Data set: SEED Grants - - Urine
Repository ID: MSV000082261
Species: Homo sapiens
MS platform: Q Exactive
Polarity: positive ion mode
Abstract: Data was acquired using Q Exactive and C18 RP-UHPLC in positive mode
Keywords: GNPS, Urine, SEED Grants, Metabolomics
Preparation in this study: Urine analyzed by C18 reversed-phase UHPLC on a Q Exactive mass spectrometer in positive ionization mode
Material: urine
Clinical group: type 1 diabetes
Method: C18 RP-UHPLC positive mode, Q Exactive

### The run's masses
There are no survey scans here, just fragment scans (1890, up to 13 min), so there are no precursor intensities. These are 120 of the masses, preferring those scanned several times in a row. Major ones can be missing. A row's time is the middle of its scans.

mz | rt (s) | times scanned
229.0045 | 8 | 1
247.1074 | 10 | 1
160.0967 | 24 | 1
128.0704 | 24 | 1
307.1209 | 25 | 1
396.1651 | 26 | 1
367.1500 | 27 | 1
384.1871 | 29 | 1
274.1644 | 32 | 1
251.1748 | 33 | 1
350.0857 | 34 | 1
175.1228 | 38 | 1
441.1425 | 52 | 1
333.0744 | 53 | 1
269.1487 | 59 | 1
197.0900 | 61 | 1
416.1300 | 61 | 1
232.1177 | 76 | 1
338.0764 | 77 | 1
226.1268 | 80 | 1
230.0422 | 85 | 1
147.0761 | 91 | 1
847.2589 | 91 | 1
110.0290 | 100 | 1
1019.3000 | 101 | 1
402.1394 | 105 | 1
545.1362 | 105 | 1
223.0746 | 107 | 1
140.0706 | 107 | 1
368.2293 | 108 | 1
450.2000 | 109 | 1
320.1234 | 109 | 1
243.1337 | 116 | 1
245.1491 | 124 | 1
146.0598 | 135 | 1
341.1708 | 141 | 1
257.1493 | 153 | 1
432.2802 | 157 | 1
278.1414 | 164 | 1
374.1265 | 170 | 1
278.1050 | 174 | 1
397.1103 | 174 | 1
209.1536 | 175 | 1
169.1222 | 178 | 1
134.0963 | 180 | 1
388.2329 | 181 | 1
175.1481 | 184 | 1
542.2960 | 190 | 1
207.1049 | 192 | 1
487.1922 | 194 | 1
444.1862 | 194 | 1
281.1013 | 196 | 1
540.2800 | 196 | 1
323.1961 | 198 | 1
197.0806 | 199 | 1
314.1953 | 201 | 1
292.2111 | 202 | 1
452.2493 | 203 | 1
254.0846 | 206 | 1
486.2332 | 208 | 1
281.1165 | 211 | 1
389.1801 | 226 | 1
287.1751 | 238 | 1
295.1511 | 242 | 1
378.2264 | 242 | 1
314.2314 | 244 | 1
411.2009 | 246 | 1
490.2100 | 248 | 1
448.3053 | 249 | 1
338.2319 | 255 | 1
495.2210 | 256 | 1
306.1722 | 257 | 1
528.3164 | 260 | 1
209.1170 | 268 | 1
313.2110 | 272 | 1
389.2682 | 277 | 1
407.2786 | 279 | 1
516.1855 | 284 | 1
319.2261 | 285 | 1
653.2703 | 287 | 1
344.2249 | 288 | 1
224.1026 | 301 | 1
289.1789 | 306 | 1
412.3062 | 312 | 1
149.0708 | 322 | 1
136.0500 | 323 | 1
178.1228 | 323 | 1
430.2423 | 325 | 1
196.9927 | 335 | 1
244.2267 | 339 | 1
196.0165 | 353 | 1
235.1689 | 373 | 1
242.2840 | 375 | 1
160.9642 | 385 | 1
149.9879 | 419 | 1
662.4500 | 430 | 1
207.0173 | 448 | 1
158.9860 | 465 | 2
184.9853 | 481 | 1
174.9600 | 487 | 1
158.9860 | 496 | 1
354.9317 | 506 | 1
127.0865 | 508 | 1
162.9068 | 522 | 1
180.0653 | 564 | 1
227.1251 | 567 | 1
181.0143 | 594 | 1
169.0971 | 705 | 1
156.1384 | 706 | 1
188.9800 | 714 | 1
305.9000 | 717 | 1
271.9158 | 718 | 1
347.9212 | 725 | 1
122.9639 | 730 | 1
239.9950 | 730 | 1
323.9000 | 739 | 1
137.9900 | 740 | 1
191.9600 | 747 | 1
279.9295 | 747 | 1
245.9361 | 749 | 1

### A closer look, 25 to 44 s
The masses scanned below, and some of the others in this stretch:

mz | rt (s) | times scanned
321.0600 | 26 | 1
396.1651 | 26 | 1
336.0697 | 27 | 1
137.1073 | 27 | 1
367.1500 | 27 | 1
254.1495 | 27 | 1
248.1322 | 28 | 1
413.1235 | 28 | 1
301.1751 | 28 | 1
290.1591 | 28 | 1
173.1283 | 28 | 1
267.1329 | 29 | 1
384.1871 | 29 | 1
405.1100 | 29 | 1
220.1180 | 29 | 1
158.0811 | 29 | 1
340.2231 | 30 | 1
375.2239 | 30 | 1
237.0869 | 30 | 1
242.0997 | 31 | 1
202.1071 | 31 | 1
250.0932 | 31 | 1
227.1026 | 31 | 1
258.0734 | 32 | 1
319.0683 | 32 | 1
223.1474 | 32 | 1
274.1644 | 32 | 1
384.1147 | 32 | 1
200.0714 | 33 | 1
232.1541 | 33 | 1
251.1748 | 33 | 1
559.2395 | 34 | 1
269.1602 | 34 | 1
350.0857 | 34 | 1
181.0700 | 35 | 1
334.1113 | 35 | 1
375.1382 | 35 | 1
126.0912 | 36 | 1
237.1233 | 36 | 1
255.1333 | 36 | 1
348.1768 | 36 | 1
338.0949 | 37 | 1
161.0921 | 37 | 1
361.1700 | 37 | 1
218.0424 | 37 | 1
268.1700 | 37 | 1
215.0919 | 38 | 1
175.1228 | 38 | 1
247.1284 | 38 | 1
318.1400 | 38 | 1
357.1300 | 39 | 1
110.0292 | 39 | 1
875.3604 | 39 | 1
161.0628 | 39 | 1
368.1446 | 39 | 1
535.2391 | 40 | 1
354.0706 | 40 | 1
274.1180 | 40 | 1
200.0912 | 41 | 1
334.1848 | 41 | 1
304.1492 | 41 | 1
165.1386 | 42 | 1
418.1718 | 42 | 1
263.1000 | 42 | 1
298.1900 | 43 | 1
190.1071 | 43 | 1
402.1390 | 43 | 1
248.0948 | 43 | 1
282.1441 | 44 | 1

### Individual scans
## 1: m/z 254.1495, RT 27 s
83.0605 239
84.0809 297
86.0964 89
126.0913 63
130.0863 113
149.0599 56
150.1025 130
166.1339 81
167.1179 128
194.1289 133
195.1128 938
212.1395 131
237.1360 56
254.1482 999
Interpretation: Tentative composition C12H20N3O3+. Another ion of the same compound would help confirm this. Confidence 0.72.
Peak assignments: 83.0605 C4H7N2+; 84.0809 C5H10N+; 86.0964 C5H12N+; 126.0913 C7H12NO+; 130.0863 C6H12NO2+; 149.0599 C9H9O2+; 150.1025 C8H12N3+; 166.1339 C9H16N3+; 167.1179 C9H15N2O+; 194.1289 C10H16N3O+; 195.1128 C10H15N2O2+; 212.1395 C10H18N3O2+; 254.1482 C12H20N3O3+ precursor

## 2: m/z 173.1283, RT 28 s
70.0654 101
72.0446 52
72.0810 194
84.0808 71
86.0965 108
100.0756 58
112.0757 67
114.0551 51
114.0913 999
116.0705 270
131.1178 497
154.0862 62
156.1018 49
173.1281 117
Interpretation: C8H17N2O2+; most likely C8H16N2O2 as [M+H]+. No structure assigned. Confidence 0.94. Class: Carboxylic acids and derivatives.
Peak assignments: 70.0654 C4H8N+; 72.0446 C3H6NO+; 72.0810 C4H10N+; 84.0808 C5H10N+; 86.0965 C5H12N+; 100.0756 C5H10NO+; 112.0757 C6H10NO+; 114.0551 C5H8NO2+; 114.0913 C6H12NO+; 116.0705 C5H10NO2+; 131.1178 C6H15N2O+; 156.1018 C8H14NO2+; 173.1281 C8H17N2O2+ precursor

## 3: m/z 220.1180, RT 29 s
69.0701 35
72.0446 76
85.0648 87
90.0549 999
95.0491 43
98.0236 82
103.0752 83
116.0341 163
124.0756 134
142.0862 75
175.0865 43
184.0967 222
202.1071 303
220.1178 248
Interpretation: Putatively pantothenic acid (C9H17NO5, [M+H]+): CC(C)(CO)C(O)C(=O)NCCC(=O)O. Belongs to Organooxygen compounds.
Peak assignments: 69.0701 C5H9+; 72.0446 C3H6NO+; 85.0648 C5H9O+; 90.0549 C3H8NO2+; 95.0491 C6H7O+; 98.0236 C4H4NO2+; 103.0752 C5H11O2+ (*C(O)C(C)(C)CO); 116.0341 C4H6NO3+ (*C(=O)NCCC(=O)O); 124.0756 C7H10NO+; 142.0862 C7H12NO2+; 184.0967 C9H14NO3+; 202.1071 C9H16NO4+; 220.1178 C9H18NO5+ precursor

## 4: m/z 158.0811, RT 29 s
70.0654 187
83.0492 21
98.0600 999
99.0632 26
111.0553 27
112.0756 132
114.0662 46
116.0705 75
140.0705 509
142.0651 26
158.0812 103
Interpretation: Ion formula C7H12NO3+; adduct and structure open. Confidence 1.00.
Peak assignments: 70.0654 C4H8N+; 98.0600 C5H8NO+; 112.0756 C6H10NO+; 116.0705 C5H10NO2+; 140.0705 C7H10NO2+; 158.0812 C7H12NO3+ precursor

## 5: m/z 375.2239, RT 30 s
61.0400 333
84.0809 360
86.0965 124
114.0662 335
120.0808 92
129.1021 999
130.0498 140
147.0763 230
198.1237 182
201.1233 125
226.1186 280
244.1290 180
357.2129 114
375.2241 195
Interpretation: [M+H]+ of C16H30N4O6; a weak lead is Leu-Lys-Asp, CC(C)CC(N)C(=O)NC(CCCCN)C(=O)NC(CC(=O)O)C(=O)O or something close to it. Confidence 0.51.
Peak assignments: 84.0809 C5H10N+; 86.0965 C5H12N+; 114.0662 C4H8N3O+; 120.0808 C8H10N+; 129.1021 C6H13N2O+; 130.0498 C5H8NO3+; 147.0763 C5H11N2O3+; 198.1237 C9H16N3O2+; 201.1233 C9H17N2O3+; 226.1186 C10H16N3O3+; 244.1290 C10H18N3O4+; 357.2129 C16H29N4O5+; 375.2241 C16H31N4O6+ precursor

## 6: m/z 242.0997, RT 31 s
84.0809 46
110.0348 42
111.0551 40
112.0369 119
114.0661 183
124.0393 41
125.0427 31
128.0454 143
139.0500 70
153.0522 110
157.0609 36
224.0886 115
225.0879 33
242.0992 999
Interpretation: Comes out with scan 3, and together they fit one molecule, C9H17NO5, as [M+H]+ there and [M+Na]+ here. That would make the ion C9H17NNaO5+.

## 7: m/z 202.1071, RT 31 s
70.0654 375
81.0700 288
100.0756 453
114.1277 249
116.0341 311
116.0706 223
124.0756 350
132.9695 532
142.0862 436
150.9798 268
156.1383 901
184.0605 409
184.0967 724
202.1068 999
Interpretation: C9H16NO4+; most likely C9H15NO4 as [M+H]+. No structure assigned. Confidence 0.74.
Peak assignments: 70.0654 C4H8N+; 81.0700 C6H9+; 100.0756 C5H10NO+; 114.1277 C7H16N+; 116.0341 C4H6NO3+; 116.0706 C5H10NO2+; 124.0756 C7H10NO+; 142.0862 C7H12NO2+; 184.0967 C9H14NO3+; 202.1068 C9H16NO4+ precursor

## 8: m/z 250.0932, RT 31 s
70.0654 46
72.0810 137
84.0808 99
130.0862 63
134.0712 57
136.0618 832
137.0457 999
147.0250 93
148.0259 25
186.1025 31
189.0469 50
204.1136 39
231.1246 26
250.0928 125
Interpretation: C10H12N5O3+; most likely C10H11N5O3 as [M+H]+. No structure assigned. Confidence 0.84.
Candidates for C10H11N5O3 [M+H]+, with the chance of each: Nc1ncnc2c1ncn2C1OC(CO)C2OC21 0.11; Nc1ncnc2c1ncn2C1C=C(O)C(CO)O1 (in silico) 0.07; Nc1ncnc2c1ncn2C1OC(CO)=CC1O 0.06; 2-(6-aminopurin-9-yl)-5-methylideneoxolane-3,4-diol, C=C1OC(n2cnc3c(N)ncnc32)C(O)C1O 0.03; not listed 0.73
Peak assignments: 70.0654 C4H8N+; 134.0712 C7H8N3+; 136.0618 C5H6N5+; 137.0457 C5H5N4O+; 250.0928 C10H12N5O3+ precursor

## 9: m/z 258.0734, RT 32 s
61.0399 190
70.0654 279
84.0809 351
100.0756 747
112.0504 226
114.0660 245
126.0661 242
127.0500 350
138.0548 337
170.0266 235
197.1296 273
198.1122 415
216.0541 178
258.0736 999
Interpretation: Elutes with scan 3, and together they fit one molecule, C9H17NO5, as [M+H]+ there and [M+K]+ here. The ion is then C9H17KNO5+.

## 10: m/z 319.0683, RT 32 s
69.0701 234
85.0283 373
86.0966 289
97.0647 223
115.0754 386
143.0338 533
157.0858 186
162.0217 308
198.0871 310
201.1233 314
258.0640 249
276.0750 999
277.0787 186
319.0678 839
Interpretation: Low-mass fragments fit 115.0754 C6H11O2+, 86.0966 C5H12N+, 85.0283 C4H5O2+, 69.0701 C5H9+. Possible markers: 86.0966 (leucine or isoleucine immonium).

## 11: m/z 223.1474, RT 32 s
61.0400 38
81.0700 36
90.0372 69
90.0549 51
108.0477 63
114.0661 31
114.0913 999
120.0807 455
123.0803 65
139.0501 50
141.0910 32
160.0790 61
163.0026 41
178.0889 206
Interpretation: Ranked ion formulas (unconfirmed): C9H23N2O2S+ 0.28. Neutral losses: C2H7N to 178.0889. Low-mass fragments fit 90.0549 C3H8NO2+.

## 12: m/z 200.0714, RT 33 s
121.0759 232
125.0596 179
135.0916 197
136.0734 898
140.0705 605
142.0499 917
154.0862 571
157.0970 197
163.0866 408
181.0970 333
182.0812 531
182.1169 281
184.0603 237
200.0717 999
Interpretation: Tentative composition C7H15NNaO2S+. Another ion of the same compound would help confirm this.

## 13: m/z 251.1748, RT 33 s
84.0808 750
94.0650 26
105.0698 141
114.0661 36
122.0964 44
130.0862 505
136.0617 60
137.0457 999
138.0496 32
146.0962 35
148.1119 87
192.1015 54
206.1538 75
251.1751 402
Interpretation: C14H23N2O2+; most likely C14H22N2O2 as [M+H]+. No structure assigned. Confidence 0.87. Class: Carboxylic acids and derivatives.
Candidates for C14H22N2O2 [M+H]+, with the chance of each: NC(CCCCNCCc1ccccc1)C(=O)O 0.21; 6-amino-2-(2-phenylethylamino)hexanoic acid, NCCCCC(NCCc1ccccc1)C(=O)O 0.19; not listed 0.60
Peak assignments: 84.0808 C5H10N+; 105.0698 C8H9+; 122.0964 C8H12N+; 130.0862 C6H12NO2+; 148.1119 C10H14N+; 192.1015 C11H14NO2+; 206.1538 C13H20NO+; 251.1751 C14H23N2O2+ precursor

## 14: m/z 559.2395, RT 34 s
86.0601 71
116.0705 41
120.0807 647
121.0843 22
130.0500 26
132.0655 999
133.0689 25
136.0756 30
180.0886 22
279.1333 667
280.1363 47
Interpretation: Ranked ion formulas (unconfirmed): C27H35N4O9+ 0.09. Low-mass fragments fit 132.0655 C5H10NO3+, 120.0807 C8H10N+, 86.0601 C4H8NO+. Possible markers: 120.0807 (phenylalanine immonium).

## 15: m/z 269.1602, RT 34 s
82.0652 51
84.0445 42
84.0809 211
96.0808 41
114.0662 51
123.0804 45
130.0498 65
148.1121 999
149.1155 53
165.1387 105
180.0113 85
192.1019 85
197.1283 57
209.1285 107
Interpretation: Ranked ion formulas (unconfirmed): C12H21N4O3+ 0.54. The first would be C12H20N4O3 as [M+H]+. Under C12H21N4O3+: assigned ions: 209.1285 C11H17N2O2+, 197.1283 C10H17N2O2+, 192.1019 C11H14NO2+, 165.1387 C10H17N2+, 148.1121 C10H14N+, 130.0498 C5H8NO3+, 123.0804 C8H11O+, 114.0662 C4H8N3O+, 96.0808 C6H10N+, 84.0809 C5H10N+, 84.0445 C4H6NO+, 82.0652 C5H8N+.

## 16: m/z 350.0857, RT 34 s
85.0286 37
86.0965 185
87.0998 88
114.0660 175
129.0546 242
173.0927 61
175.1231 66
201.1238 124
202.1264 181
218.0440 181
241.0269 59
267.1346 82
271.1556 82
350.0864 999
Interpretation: Neutral losses: C5H8O4 to 218.0440. Low-mass fragments fit 129.0546 C6H9O3+, 114.0660 C4H8N3O+, 86.0965 C5H12N+, 85.0286 C4H5O2+. Possible markers: 86.0965 (leucine or isoleucine immonium).

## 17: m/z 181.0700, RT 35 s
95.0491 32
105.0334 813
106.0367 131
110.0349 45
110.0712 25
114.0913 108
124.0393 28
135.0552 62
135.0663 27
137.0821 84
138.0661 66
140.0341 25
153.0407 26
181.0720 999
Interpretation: Tentative composition C7H9N4O2+.

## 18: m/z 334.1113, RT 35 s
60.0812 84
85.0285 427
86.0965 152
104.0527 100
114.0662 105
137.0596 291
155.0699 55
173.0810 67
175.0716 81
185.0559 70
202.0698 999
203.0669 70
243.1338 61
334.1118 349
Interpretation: C12H17N5NaO5+; most likely C12H17N5O5 as [M+Na]+. No structure assigned. Confidence 0.74.
Candidates for C12H17N5O5 [M+Na]+, with the chance of each: N2,N2-Dimethylguanosine, CN(C)c1nc2c(ncn2C2OC(CO)C(O)C2O)c(=O)[nH]1 0.23; not listed 0.77
Peak assignments: 60.0812 C3H10N+; 85.0285 C4H5O2+; 86.0965 C5H12N+; 114.0662 C4H8N3O+; 137.0596 C8H9O2+; 155.0699 C8H11O3+; 173.0810 C8H13O4+; 175.0716 C6H11N2O4+; 185.0559 C7H9N2O4+; 202.0698 C7H9N5NaO+; 334.1118 C12H17N5NaO5+ precursor

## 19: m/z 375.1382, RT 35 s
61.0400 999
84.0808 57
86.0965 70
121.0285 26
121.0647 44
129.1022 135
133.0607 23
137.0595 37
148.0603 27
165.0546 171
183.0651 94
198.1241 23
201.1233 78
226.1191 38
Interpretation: Tentative composition C14H20N6NaO5+. Another ion of the same compound would help confirm this. Confidence 0.72.
Peak assignments: 84.0808 C5H10N+; 86.0965 C5H12N+; 121.0647 C8H9O+; 129.1022 C6H13N2O+; 165.0546 C9H9O3+; 183.0651 C9H11O4+; 201.1233 C9H17N2O3+

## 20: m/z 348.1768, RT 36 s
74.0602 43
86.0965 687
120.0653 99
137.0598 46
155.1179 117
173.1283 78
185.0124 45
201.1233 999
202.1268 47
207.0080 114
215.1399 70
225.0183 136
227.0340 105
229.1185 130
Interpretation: C14H26N3O7+; most likely C14H25N3O7 as [M+H]+. No structure assigned. Confidence 0.95.
Peak assignments: 74.0602 C3H8NO+; 86.0965 C5H12N+; 120.0653 C4H10NO3+; 137.0598 C8H9O2+; 155.1179 C8H15N2O+; 173.1283 C8H17N2O2+; 201.1233 C9H17N2O3+; 215.1399 C10H19N2O3+; 229.1185 C10H17N2O4+

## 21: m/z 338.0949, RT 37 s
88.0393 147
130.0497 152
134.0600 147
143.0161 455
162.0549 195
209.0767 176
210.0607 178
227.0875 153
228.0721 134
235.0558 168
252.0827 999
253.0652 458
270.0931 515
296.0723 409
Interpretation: Low-mass fragments fit 130.0497 C5H8NO3+, 88.0393 C3H6NO2+.

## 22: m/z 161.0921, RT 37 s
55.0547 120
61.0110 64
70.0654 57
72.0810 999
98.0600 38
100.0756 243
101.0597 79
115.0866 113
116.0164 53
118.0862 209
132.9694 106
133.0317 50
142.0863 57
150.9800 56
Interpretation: C6H13N2O3+; most likely C6H12N2O3 as [M+H]+. No structure assigned. Confidence 0.99.
Candidates for C6H12N2O3 [M+H]+, with the chance of each: N-carbamoyl-valine, CC(C)C(NC(N)=O)C(=O)O 0.35; not listed 0.65
Peak assignments: 55.0547 C4H7+; 70.0654 C4H8N+; 72.0810 C4H10N+; 100.0756 C5H10NO+; 101.0597 C5H9O2+; 115.0866 C5H11N2O+; 118.0862 C5H12NO2+

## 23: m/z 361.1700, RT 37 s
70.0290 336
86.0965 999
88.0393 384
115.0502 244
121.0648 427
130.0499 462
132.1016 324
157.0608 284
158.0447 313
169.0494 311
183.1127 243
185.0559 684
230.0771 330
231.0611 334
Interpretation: C14H25N4O7+; most likely C14H24N4O7 as [M+H]+. No structure assigned. A better scan would help confirm this. Confidence 0.80.
Peak assignments: 70.0290 C3H4NO+; 86.0965 C5H12N+; 88.0393 C3H6NO2+; 115.0502 C4H7N2O2+; 121.0648 C8H9O+; 130.0499 C5H8NO3+; 132.1016 C6H14NO2+; 157.0608 C6H9N2O3+; 158.0447 C6H8NO4+; 169.0494 C8H9O4+; 183.1127 C9H15N2O2+; 185.0559 C7H9N2O4+; 230.0771 C8H12N3O5+; 231.0611 C8H11N2O6+

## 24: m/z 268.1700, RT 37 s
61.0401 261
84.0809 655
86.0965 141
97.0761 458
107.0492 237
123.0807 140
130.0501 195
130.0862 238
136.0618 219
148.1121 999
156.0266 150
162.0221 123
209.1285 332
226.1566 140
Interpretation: Low-mass fragments fit 148.1121 C10H14N+, 123.0807 C8H11O+, 107.0492 C7H7O+, 86.0965 C5H12N+, 84.0809 C5H10N+. Possible markers: 84.0809 (lysine or pipecolate immonium).

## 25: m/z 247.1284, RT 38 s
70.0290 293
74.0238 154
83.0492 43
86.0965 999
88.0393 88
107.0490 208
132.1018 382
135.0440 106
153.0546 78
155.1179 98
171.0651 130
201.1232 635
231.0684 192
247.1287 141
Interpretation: C10H19N2O5+; most likely C10H18N2O5 as [M+H]+. No structure assigned. Confidence 0.96.
Candidates for C10H18N2O5 [M+H]+, with the chance of each: beta-Aspartylleucine, CC(C)CC(NC(=O)CC(N)C(=O)O)C(=O)O 0.43; Asp-Ile, CCC(C)C(NC(=O)C(N)CC(=O)O)C(=O)O 0.03; not listed 0.54
Peak assignments: 70.0290 C3H4NO+; 74.0238 C2H4NO2+; 83.0492 C5H7O+; 86.0965 C5H12N+; 88.0393 C3H6NO2+; 107.0490 C7H7O+; 132.1018 C6H14NO2+; 135.0440 C8H7O2+; 153.0546 C8H9O3+; 155.1179 C8H15N2O+; 171.0651 C8H11O4+; 201.1232 C9H17N2O3+; 247.1287 C10H19N2O5+ precursor

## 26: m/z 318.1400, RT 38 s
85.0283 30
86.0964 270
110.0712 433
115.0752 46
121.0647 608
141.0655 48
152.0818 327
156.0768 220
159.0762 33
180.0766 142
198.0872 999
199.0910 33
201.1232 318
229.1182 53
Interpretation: Ranked ion formulas (unconfirmed): C11H20N5O6+ 0.39. Low-mass fragments fit 152.0818 C7H10N3O+, 110.0712 C5H8N3+, 86.0964 C5H12N+. Possible markers: 110.0712 (histidine immonium), 86.0964 (leucine or isoleucine immonium).

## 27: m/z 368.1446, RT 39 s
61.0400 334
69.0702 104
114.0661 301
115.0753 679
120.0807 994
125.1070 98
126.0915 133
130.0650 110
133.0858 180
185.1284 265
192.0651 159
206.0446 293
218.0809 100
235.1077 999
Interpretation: C16H22N3O7+; most likely C16H21N3O7 as [M+H]+. No structure assigned. Confidence 0.98.
Candidates for C16H21N3O7 [M+H]+, with the chance of each: Asp-Phe-Ser, NC(CC(=O)O)C(=O)NC(Cc1ccccc1)C(=O)NC(CO)C(=O)O 0.49; Phe-Asp-Ser, NC(Cc1ccccc1)C(=O)NC(CC(=O)O)C(=O)NC(CO)C(=O)O 0.04; not listed 0.47
Peak assignments: 69.0702 C5H9+; 114.0661 C4H8N3O+; 115.0753 C6H11O2+; 120.0807 C8H10N+; 125.1070 C7H13N2+; 126.0915 C7H12NO+; 130.0650 C9H8N+; 133.0858 C6H13O3+; 185.1284 C9H17N2O2+; 192.0651 C10H10NO3+; 206.0446 C10H8NO4+; 218.0809 C12H12NO3+; 235.1077 C12H15N2O3+

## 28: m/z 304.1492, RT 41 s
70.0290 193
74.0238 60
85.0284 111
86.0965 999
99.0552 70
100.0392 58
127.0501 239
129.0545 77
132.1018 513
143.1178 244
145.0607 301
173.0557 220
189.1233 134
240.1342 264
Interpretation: C12H22N3O6+; most likely C12H21N3O6 as [M+H]+. No structure assigned. Confidence 0.98. Class: Polypeptides.
Candidates for C12H21N3O6 [M+H]+, with the chance of each: Asp-Gly-Leu, CC(C)CC(NC(=O)CNC(=O)C(N)CC(=O)O)C(=O)O 0.16; Asp-Gly-Ile, CCC(C)C(NC(=O)CNC(=O)C(N)CC(=O)O)C(=O)O 0.09; not listed 0.75
Peak assignments: 70.0290 C3H4NO+; 74.0238 C2H4NO2+; 85.0284 C4H5O2+; 86.0965 C5H12N+; 99.0552 C4H7N2O+; 100.0392 C4H6NO2+; 127.0501 C5H7N2O2+; 132.1018 C6H14NO2+; 143.1178 C7H15N2O+; 145.0607 C5H9N2O3+; 173.0557 C6H9N2O4+; 189.1233 C8H17N2O3+; 240.1342 C11H18N3O3+

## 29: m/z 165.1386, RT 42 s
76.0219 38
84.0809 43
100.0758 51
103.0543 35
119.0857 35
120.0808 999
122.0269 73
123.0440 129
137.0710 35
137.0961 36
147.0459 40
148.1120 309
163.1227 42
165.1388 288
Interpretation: Ion formula C10H17N2+; adduct and structure open. Confidence 0.99.
Peak assignments: 84.0809 C5H10N+; 120.0808 C8H10N+; 148.1120 C10H14N+; 165.1388 C10H17N2+ precursor

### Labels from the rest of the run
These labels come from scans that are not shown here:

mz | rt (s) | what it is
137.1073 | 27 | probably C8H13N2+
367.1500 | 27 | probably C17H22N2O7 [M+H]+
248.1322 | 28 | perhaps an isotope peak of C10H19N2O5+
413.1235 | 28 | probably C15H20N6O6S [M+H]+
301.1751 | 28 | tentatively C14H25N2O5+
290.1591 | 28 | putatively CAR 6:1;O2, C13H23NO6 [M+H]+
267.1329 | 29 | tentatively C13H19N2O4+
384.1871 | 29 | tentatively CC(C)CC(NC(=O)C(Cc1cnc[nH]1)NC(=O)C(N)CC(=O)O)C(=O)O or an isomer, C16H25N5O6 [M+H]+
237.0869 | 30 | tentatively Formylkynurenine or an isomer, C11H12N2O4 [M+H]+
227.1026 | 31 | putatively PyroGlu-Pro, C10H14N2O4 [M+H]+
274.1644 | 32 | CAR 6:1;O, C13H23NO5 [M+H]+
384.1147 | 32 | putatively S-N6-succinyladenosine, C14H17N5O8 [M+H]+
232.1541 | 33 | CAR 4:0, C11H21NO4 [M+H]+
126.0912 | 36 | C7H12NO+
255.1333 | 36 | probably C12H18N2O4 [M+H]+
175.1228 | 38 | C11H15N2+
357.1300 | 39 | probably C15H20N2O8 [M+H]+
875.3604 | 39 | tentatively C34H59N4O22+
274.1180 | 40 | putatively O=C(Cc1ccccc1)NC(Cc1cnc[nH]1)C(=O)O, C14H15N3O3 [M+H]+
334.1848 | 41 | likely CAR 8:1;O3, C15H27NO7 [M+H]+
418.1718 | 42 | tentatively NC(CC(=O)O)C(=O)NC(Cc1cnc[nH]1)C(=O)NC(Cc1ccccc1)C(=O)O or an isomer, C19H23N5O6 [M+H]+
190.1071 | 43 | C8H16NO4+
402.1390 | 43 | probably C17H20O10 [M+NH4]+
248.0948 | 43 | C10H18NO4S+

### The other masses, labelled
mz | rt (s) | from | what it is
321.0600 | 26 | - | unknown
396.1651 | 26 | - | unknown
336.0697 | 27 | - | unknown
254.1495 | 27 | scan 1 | tentatively C12H20N3O3+
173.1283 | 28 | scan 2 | probably C8H16N2O2 [M+H]+
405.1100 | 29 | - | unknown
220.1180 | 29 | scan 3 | putatively pantothenic acid, C9H17NO5 [M+H]+
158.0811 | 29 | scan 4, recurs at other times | C7H12NO3+ (perhaps background, or a peak's tail)
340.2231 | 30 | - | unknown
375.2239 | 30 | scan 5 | tentatively Leu-Lys-Asp or an isomer, C16H30N4O6 [M+H]+
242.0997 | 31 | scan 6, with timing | probably [M+Na]+ of the molecule that gives 220.1180 (putatively pantothenic acid)
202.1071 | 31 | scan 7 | probably C9H15NO4 [M+H]+
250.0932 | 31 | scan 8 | probably C10H11N5O3 [M+H]+
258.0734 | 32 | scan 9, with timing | probably [M+K]+ of the molecule that gives 220.1180 (putatively pantothenic acid)
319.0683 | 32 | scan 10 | unknown
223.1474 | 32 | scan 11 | unknown
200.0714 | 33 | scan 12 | tentatively C7H15NNaO2S+
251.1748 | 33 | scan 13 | probably C14H22N2O2 [M+H]+
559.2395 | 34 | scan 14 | unknown
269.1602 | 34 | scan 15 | unknown
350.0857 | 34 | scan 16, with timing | probably [M+K]+ of the molecule that gives 334.1113 (C12H17N5O5)
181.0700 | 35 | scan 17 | tentatively C7H9N4O2+
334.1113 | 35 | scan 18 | probably C12H17N5O5 [M+Na]+
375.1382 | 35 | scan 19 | tentatively C14H20N6NaO5+
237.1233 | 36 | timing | probably [M+H-H2O]+ of the molecule that gives 255.1333 (C12H18N2O4)
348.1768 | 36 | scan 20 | probably C14H25N3O7 [M+H]+
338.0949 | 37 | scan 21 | unknown
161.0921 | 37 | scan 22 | probably C6H12N2O3 [M+H]+
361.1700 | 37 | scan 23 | probably C14H24N4O7 [M+H]+
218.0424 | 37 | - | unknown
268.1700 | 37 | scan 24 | unknown
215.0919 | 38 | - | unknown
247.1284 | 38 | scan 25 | probably C10H18N2O5 [M+H]+
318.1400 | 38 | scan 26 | unknown
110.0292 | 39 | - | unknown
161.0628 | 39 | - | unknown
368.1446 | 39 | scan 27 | probably C16H21N3O7 [M+H]+
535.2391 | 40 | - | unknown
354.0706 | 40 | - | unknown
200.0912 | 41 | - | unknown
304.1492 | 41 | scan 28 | probably C12H21N3O6 [M+H]+
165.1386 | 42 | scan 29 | C10H17N2+
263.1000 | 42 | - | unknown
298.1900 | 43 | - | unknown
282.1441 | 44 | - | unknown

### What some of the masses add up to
- At 29 s, 3 masses probably come from one molecule, putatively pantothenic acid (C9H17NO5): 220.1180 [M+H]+, 242.0997 [M+Na]+ and 258.0734 [M+K]+.
- At 35 s, 2 masses probably come from one molecule, C12H17N5O5: 334.1113 [M+Na]+ and 350.0857 [M+K]+.
- At 36 s, 2 masses probably come from one molecule, C12H18N2O4: 255.1333 [M+H]+ and 237.1233 [M+H-H2O]+.